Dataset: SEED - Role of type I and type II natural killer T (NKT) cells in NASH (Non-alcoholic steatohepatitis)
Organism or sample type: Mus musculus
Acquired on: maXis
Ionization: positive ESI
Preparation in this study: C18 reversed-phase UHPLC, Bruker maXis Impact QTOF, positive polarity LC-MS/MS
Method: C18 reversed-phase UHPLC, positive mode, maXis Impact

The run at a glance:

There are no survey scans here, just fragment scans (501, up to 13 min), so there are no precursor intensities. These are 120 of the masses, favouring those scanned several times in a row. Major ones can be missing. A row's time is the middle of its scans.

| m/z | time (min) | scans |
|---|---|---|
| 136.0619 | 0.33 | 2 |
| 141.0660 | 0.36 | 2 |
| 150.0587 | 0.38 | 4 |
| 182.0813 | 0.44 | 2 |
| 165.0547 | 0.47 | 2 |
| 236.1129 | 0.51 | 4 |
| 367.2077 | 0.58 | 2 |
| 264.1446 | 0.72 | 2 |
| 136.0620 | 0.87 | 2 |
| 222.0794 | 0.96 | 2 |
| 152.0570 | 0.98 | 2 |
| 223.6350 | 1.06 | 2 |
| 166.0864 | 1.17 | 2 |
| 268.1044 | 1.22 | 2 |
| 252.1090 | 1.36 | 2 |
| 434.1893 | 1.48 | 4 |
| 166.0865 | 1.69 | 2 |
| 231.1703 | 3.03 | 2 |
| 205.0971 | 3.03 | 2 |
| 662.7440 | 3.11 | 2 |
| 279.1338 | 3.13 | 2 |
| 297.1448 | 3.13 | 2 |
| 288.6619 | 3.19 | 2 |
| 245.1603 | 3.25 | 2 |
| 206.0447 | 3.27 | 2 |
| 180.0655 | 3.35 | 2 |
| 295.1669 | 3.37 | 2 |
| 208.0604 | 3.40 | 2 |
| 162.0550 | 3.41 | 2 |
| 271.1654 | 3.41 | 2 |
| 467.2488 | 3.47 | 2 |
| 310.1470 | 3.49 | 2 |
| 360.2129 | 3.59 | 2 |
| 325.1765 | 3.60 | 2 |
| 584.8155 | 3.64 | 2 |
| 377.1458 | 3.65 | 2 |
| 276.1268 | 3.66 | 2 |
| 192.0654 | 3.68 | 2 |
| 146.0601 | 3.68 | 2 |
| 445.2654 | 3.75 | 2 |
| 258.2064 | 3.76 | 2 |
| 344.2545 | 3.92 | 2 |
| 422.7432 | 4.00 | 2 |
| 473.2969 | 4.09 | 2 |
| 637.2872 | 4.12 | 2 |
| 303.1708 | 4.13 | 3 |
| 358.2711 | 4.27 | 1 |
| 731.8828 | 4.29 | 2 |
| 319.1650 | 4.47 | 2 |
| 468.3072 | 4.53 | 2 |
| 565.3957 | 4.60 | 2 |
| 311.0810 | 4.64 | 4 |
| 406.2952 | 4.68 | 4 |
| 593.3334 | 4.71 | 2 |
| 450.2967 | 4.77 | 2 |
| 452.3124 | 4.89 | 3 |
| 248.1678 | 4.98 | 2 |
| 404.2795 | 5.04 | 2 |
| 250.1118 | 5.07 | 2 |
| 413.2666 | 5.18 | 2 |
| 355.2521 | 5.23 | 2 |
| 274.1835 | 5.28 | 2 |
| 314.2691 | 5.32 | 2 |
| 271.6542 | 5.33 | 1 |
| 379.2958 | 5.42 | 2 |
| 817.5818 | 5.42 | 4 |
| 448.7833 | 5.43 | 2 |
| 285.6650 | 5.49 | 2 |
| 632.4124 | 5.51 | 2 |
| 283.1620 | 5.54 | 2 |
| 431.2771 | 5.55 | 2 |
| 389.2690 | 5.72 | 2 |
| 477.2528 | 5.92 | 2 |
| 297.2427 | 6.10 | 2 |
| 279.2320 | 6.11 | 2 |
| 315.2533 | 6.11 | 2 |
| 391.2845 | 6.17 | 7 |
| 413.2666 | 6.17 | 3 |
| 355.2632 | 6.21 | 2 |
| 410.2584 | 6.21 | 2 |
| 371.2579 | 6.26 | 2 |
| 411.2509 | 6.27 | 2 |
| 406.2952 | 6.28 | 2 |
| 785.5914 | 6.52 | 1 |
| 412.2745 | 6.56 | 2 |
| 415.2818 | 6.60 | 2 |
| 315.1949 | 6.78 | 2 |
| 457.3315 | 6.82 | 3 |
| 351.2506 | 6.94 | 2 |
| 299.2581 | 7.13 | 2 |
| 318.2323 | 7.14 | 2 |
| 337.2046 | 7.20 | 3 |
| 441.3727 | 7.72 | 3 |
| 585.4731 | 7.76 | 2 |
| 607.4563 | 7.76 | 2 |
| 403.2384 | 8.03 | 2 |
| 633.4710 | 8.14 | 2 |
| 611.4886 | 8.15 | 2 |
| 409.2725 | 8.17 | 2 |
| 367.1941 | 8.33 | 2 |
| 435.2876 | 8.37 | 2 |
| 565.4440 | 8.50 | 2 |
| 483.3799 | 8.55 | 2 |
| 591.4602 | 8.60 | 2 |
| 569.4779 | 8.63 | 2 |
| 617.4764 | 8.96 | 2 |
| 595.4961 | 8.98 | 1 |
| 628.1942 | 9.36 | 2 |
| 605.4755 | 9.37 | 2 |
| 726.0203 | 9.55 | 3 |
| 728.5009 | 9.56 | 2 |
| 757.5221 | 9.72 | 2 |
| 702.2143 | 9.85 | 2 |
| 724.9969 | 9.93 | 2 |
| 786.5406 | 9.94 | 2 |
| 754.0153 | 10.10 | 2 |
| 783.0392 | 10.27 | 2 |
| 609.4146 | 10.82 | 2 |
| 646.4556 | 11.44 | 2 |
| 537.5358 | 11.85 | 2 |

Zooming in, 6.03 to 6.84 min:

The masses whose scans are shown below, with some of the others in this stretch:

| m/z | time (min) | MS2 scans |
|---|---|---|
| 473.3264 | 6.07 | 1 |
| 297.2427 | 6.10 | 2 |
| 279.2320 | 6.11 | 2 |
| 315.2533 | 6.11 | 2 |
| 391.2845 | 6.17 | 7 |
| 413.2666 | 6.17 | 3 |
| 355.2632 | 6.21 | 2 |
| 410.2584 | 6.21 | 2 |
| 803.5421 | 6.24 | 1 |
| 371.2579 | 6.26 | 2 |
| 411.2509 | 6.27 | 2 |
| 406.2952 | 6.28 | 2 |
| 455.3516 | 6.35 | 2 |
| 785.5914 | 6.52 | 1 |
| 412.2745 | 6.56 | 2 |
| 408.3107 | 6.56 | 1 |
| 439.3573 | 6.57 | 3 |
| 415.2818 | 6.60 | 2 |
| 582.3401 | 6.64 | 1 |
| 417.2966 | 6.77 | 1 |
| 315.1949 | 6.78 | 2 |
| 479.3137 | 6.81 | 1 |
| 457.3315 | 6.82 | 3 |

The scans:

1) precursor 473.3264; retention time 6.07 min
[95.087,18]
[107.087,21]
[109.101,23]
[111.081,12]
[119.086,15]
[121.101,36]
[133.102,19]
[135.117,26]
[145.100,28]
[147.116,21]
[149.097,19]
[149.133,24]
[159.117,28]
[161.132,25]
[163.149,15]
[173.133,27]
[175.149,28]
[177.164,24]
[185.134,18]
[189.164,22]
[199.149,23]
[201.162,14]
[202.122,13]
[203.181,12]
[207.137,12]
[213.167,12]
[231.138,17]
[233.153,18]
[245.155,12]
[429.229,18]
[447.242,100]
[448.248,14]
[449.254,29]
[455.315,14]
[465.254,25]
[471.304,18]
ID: Best ion formula, uncertain: C29H45O5+. Confidence 0.53.
Assigned peaks: 107.087 = C8H11+; 109.101 = C8H13+; 111.081 = C7H11O+; 119.086 = C9H11+; 121.101 = C9H13+; 133.102 = C10H13+; 135.117 = C10H15+; 145.100 = C11H13+; 149.097 = C10H13O+; 149.133 = C11H17+; 159.117 = C12H15+; 161.132 = C12H17+; 163.149 = C12H19+; 173.133 = C13H17+; 175.149 = C13H19+; 177.164 = C13H21+; 185.134 = C14H17+; 189.164 = C14H21+; 199.149 = C15H19+; 231.138 = C15H19O2+; 233.153 = C15H21O2+; 455.315 = C29H43O4+ loss of H2O

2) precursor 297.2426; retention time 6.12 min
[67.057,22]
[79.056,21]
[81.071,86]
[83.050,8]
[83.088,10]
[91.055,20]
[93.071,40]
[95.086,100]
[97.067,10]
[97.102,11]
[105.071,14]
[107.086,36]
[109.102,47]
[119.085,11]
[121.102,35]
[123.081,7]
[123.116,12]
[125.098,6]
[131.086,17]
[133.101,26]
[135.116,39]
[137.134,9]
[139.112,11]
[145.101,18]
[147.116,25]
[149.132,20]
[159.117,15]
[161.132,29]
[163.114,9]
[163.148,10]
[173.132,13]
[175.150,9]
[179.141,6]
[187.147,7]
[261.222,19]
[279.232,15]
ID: Ion formula C18H33O3+; adduct and structure open. Confidence 1.00.
Assigned peaks: 91.055 = C7H7+; 95.086 = C7H11+; 105.071 = C8H9+; 107.086 = C8H11+; 109.102 = C8H13+; 119.085 = C9H11+; 121.102 = C9H13+; 123.081 = C8H11O+; 123.116 = C9H15+; 131.086 = C10H11+; 133.101 = C10H13+; 139.112 = C9H15O+; 145.101 = C11H13+; 147.116 = C11H15+; 149.132 = C11H17+; 159.117 = C12H15+; 161.132 = C12H17+; 163.148 = C12H19+; 261.222 = C18H29O+ loss of 2 H2O; 279.232 = C18H31O2+ loss of H2O

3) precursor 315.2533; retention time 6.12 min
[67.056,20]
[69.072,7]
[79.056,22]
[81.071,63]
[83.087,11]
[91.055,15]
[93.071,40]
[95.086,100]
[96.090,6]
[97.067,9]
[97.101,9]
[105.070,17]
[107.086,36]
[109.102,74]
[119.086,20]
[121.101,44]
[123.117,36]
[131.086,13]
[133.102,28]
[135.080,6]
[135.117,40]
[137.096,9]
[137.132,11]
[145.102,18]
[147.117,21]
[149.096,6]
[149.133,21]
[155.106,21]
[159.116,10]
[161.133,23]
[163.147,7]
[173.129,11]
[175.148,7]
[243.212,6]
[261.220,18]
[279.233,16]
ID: Ion C18H35O4+, likely [M+H]+ of C18H34O4; structure open. Confidence 0.90.
Candidates for C18H34O4 [M+H]+, with the chance of each: 0.11 18-hydroxy-(9,10)-epoxy-octadecanoate, O=C(O)CCCCCCCC1OC1CCCCCCCCO; 0.89 other
Assigned peaks: 91.055 = C7H7+; 93.071 = C7H9+; 95.086 = C7H11+; 97.101 = C7H13+; 105.070 = C8H9+; 107.086 = C8H11+; 109.102 = C8H13+; 119.086 = C9H11+; 121.101 = C9H13+; 123.117 = C9H15+; 131.086 = C10H11+; 133.102 = C10H13+; 135.080 = C9H11O+; 135.117 = C10H15+; 137.096 = C9H13O+; 137.132 = C10H17+; 145.102 = C11H13+; 147.117 = C11H15+; 149.096 = C10H13O+; 149.133 = C11H17+; 155.106 = C9H15O2+; 159.116 = C12H15+; 161.133 = C12H17+; 243.212 = C18H27+; 279.233 = C18H31O2+ loss of 2 H2O

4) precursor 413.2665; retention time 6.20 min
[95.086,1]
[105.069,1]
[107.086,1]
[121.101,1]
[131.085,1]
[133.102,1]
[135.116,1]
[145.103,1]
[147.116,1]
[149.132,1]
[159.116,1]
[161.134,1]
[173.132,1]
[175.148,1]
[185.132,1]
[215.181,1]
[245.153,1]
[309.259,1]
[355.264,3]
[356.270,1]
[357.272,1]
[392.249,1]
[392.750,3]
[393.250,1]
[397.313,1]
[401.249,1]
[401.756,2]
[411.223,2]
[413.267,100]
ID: Tentatively 12-Ketolithocholic acid, CC(CCC(=O)O)C1CCC2C3CCC4CC(O)CCC4(C)C3CC(=O)C12C (C24H38O4, [M+Na]+). Confidence 0.53. Likely class: Steroids and steroid derivatives.
Candidates for C24H38O4 [M+Na]+, with the chance of each: 0.53 12-Ketolithocholic acid, CC(CCC(=O)O)C1CCC2C3CCC4CC(O)CCC4(C)C3CC(=O)C12C; 0.11 3a,7k-chenodeoxy-cholic-acid, CC(CCC(=O)O)C1CCC2C3C(=O)CC4CC(O)CCC4(C)C3CCC12C; 0.04 7beta-Hydroxy-12-oxo-5beta-cholan-24-oic Acid, CC(CCC(=O)O)C1CCC2C3C(O)CC4CCCCC4(C)C3CC(=O)C12C; 0.32 other
Assigned peaks: 95.086 = C7H11+; 105.069 = C8H9+; 107.086 = C8H11+; 121.101 = C9H13+; 131.085 = C10H11+; 133.102 = C10H13+; 135.116 = C10H15+; 149.132 = C11H17+; 159.116 = C12H15+; 161.134 = C12H17+; 173.132 = C13H17+; 175.148 = C13H19+; 185.132 = C14H17+; 215.181 = C16H23+; 309.259 = C23H33+; 355.264 = C24H35O2+; 413.267 = precursor

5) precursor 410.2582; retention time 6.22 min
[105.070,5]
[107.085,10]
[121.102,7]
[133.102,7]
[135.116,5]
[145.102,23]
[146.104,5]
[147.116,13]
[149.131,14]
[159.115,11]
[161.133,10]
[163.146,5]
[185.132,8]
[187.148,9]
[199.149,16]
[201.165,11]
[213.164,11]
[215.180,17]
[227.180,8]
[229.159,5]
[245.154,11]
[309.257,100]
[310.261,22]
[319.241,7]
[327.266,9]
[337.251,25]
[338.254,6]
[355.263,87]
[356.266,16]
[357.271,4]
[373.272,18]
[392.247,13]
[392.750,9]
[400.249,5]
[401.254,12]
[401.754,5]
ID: Low-mass fragments fit 161.133 C12H17+, 145.102 C11H13+, 133.102 C10H13+, 121.102 C9H13+, 107.085 C8H11+, 105.070 C8H9+.

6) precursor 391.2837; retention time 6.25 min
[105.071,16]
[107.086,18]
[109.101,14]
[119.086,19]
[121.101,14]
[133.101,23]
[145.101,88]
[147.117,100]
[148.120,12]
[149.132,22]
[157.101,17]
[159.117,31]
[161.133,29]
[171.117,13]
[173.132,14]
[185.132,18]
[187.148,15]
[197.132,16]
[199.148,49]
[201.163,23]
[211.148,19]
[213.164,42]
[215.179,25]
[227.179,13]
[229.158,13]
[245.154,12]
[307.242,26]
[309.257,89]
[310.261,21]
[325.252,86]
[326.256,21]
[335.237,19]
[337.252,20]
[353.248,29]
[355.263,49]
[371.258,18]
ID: Elutes with scan 4, and together they fit one molecule, C24H38O4, as [M+Na]+ there and [M+H]+ here. Formula C24H38O4, ion [M+H]+. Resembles 12-Ketolithocholic acid (C1CC(C(C)CCC(=O)O)C2(C)C(=O)CC3C(CCC4CC(O)CCC43C)C12) but not peak for peak; possibly an isomer. Compound class: Lipids and lipid-like molecules / Steroids and steroid derivatives.
Assigned peaks: 105.071 = C8H9+; 107.086 = C8H11+; 109.101 = C8H13+; 119.086 = C9H11+; 121.101 = C9H13+; 133.101 = C10H13+; 145.101 = C11H13+; 147.117 = C11H15+; 149.132 = C11H17+; 157.101 = C12H13+; 159.117 = C12H15+; 161.133 = C12H17+; 171.117 = C13H15+; 173.132 = C13H17+; 185.132 = C14H17+; 187.148 = C14H19+; 199.148 = C15H19+; 201.163 = C15H21+; 211.148 = C16H19+; 213.164 = C16H21+; 215.179 = C16H23+; 227.179 = C17H23+; 229.158 = C16H21O+; 245.154 = C16H21O2+; 309.257 = C23H33+; 337.252 = C24H33O+ loss of 3 H2O; 355.263 = C24H35O2+ loss of 2 H2O

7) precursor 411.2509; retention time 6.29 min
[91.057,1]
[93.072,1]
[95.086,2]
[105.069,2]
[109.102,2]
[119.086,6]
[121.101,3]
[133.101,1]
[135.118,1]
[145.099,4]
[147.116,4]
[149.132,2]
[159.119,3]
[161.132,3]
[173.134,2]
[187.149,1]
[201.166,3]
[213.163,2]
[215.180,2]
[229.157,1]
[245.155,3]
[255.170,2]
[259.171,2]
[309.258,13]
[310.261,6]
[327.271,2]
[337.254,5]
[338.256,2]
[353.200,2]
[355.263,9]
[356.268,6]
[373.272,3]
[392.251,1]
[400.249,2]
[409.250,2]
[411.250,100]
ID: Ion C24H36NaO4+, likely [M+Na]+ of C24H36O4; structure open. Confidence 0.70.
Candidates for C24H36O4 [M+Na]+, with the chance of each: 0.38 3,12-Diketocholanic acid, CC(CCC(=O)O)C1CCC2C3CCC4CC(=O)CCC4(C)C3CC(=O)C12C; 0.09 3,7-Diketocholanic acid, CC(CCC(=O)O)C1CCC2C3C(=O)CC4CC(=O)CCC4(C)C3CCC12C; 0.53 other
Assigned peaks: 95.086 = C7H11+; 105.069 = C8H9+; 109.102 = C8H13+; 119.086 = C9H11+; 121.101 = C9H13+; 133.101 = C10H13+; 135.118 = C10H15+; 147.116 = C11H15+; 161.132 = C12H17+; 187.149 = C14H19+; 213.163 = C16H21+; 215.180 = C16H23+; 229.157 = C14H22NaO+; 245.155 = C16H21O2+; 309.258 = C23H33+; 337.254 = C24H33O+; 411.250 = precursor

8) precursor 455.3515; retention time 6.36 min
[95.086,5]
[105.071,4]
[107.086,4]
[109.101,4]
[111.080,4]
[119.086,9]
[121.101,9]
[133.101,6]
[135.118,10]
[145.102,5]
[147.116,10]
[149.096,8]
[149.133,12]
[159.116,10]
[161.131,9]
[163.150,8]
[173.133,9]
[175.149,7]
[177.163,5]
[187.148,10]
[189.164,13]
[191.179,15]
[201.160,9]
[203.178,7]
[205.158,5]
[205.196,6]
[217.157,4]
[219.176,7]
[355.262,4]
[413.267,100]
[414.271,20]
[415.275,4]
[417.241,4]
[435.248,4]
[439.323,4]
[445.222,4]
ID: Ion C30H47O3+, likely [M+H]+ of C30H46O3; structure open. Some main peaks are unassigned, so the spectrum may be mixed.

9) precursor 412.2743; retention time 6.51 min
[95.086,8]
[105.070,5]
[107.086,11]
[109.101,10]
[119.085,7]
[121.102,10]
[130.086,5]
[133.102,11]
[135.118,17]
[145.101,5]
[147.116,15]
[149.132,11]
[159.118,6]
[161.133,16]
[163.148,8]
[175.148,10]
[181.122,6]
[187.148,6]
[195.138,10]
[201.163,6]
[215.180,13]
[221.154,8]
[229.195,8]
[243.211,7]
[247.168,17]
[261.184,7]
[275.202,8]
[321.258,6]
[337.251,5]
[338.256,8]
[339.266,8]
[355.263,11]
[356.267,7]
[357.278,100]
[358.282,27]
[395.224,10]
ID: Low-mass fragments fit 163.148 C12H19+, 161.133 C12H17+, 147.116 C11H15+, 145.101 C11H13+, 135.118 C10H15+, 121.102 C9H13+, 107.086 C8H11+, 105.070 C8H9+, 95.086 C7H11+.

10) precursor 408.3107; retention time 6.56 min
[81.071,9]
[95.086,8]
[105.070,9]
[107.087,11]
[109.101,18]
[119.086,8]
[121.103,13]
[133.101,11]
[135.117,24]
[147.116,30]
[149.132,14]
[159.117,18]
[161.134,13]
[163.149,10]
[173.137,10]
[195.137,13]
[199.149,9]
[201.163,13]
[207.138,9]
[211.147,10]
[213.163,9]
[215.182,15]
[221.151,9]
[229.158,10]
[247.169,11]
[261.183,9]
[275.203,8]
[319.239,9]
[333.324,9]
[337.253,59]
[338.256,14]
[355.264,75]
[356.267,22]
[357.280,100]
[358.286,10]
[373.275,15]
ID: Ion formula C24H42NO4+; adduct and structure open.

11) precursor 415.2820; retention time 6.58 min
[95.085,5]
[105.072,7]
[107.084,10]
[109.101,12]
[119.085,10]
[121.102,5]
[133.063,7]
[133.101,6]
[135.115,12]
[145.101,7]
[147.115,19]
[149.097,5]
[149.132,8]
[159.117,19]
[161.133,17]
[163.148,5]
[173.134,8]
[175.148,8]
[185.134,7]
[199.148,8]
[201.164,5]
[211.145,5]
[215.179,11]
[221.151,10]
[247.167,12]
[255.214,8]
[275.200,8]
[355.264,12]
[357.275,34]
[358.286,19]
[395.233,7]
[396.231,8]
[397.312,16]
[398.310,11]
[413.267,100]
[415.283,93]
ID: Ion formula C24H40NaO4+; adduct and structure open.

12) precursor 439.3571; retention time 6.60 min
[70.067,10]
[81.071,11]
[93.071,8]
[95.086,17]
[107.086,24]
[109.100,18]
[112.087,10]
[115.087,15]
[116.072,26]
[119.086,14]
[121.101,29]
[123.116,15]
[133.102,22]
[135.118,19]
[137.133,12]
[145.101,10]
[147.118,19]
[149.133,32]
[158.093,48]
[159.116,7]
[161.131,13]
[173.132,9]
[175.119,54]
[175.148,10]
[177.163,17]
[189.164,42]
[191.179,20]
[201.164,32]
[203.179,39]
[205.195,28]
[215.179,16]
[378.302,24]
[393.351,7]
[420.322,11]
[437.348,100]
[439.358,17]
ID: Ion formula C30H47O2+; adduct and structure open.

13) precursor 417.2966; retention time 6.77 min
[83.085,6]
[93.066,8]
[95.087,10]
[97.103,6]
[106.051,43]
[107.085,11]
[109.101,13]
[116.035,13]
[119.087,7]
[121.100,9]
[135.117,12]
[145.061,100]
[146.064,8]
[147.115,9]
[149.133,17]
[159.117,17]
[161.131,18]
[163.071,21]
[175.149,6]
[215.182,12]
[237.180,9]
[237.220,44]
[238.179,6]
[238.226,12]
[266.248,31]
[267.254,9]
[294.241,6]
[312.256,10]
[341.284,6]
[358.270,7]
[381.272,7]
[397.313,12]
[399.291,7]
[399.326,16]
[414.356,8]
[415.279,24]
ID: Ion C21H41N2O6+, likely [M+H]+ of C21H40N2O6; structure open. Confidence 0.82. Likely class: Carboxylic acids and derivatives. This scan alone may not settle the call.
Candidates for C21H40N2O6 [M+H]+, with the chance of each: 0.12 CCCCCCCCCCCCCC(O)CC(=O)NCC(=O)NC(CO)C(=O)O (in silico); 0.05 CC(C)CCCCCCCCCCC(O)CC(=O)NCC(=O)NC(CO)C(=O)O (in silico); 0.83 other
Assigned peaks: 83.085 = C6H11+; 93.066 = C2H9N2O2+; 106.051 = C3H8NO3+; 107.085 = C8H11+; 109.101 = C8H13+; 116.035 = C4H6NO3+; 121.100 = C9H13+; 135.117 = C10H15+; 145.061 = C5H9N2O3+; 149.133 = C11H17+; 159.117 = C12H15+; 163.071 = C5H11N2O4+; 175.149 = C13H19+; 266.248 = C17H32NO+

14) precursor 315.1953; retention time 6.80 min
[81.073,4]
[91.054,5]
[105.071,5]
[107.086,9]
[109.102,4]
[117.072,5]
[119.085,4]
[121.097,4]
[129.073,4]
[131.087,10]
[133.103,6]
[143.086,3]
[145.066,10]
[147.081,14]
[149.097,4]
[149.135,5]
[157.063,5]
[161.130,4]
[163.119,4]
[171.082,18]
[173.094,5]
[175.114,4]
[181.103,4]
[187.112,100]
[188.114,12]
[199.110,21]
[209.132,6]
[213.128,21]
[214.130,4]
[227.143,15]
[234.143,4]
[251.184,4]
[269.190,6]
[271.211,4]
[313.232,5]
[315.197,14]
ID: 1,4a-dimethyl-9-oxo-7-propan-2-yl-3,4,10,10a-tetrahydro-2H-phenanthrene-1-carboxylic acid, C20H26O3, [M+H]+, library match (level 2). SMILES CC(C)c1ccc2c(c1)C(=O)CC1C(C)(C(=O)O)CCCC21C.
Assigned peaks: 107.086 = C8H11+; 109.102 = C8H13+; 143.086 = C11H11+; 147.081 = C10H11O+; 149.097 = C10H13O+; 187.112 = C13H15O+; 213.128 = C15H17O+; 227.143 = C16H19O+ loss of C4H8O2; 269.190 = C19H25O+ loss of CH2O2; 315.197 = precursor

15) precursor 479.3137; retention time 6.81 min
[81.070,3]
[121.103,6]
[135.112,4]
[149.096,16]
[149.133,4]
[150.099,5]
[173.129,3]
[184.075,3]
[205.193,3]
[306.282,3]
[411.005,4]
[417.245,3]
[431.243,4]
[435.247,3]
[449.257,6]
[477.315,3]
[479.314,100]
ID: Ion formula C29H44NaO4+; adduct and structure open. This ion alone may not settle the call.

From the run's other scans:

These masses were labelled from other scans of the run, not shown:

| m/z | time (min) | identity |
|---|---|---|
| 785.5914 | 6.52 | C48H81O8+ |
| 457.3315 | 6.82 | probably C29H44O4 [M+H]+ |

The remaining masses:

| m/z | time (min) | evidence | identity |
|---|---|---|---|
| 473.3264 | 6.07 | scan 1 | tentatively C29H45O5+ |
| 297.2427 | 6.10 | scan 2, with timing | probably [M+H-H2O]+ of the molecule that gives 315.2533 (C18H34O4) |
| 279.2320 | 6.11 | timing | probably [M+H-2H2O]+ of the molecule that gives 315.2533 (C18H34O4) |
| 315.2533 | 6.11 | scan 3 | probably C18H34O4 [M+H]+ |
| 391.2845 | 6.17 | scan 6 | tentatively 12-Ketolithocholic acid or an isomer, C24H38O4 [M+H]+ |
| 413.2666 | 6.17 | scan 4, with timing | probably [M+Na]+ of the molecule that gives 391.2845 (tentatively 12-Ketolithocholic acid or an isomer) |
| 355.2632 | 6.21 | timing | probably [M+H-2H2O]+ of the molecule that gives 391.2845 (tentatively 12-Ketolithocholic acid or an isomer) |
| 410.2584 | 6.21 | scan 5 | unlabelled |
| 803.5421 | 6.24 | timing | probably [2M+Na]+ of the molecule that gives 391.2845 (tentatively 12-Ketolithocholic acid or an isomer) |
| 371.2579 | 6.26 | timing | probably [M+H-H2O]+ of the molecule that gives 411.2509 (C24H36O4) |
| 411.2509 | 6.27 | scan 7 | probably C24H36O4 [M+Na]+ |
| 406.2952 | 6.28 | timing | probably [M+NH4]+ of the molecule that gives 411.2509 (C24H36O4) |
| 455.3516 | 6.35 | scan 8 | probably C30H46O3 [M+H]+ (the spectrum may be mixed) |
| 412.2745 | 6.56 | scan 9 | unlabelled |
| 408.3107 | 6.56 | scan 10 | probably C24H42NO4+ |
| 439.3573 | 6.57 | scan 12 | probably C30H47O2+ |
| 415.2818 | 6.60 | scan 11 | probably C24H40NaO4+ |
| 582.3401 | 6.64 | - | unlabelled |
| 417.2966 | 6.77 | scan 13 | probably C21H40N2O6 [M+H]+ |
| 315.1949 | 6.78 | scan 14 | putatively 1,4a-dimethyl-9-oxo-7-propan-2-yl-3,4,10,10a-tetrahydro-2H-phenanthrene-1-carboxylic acid, C20H26O3 [M+H]+ |
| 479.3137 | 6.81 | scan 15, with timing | probably [M+Na]+ of the molecule that gives 457.3315 (C29H44O4) |

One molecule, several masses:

- At 6.11 min, 3 masses probably come from one molecule, C18H34O4: 315.2533 [M+H]+, 297.2427 [M+H-H2O]+ and 279.2320 [M+H-2H2O]+.
- At 6.17 min, 4 masses probably come from one molecule, tentatively 12-Ketolithocholic acid or an isomer (C24H38O4): 391.2845 [M+H]+, 413.2666 [M+Na]+, 355.2632 [M+H-2H2O]+ and 803.5421 [2M+Na]+.
- At 6.27 min, 3 masses probably come from one molecule, C24H36O4: 411.2509 [M+Na]+, 406.2952 [M+NH4]+ and 371.2579 [M+H-H2O]+.
- At 6.82 min, 2 masses probably come from one molecule, C29H44O4: 457.3315 [M+H]+ and 479.3137 [M+Na]+.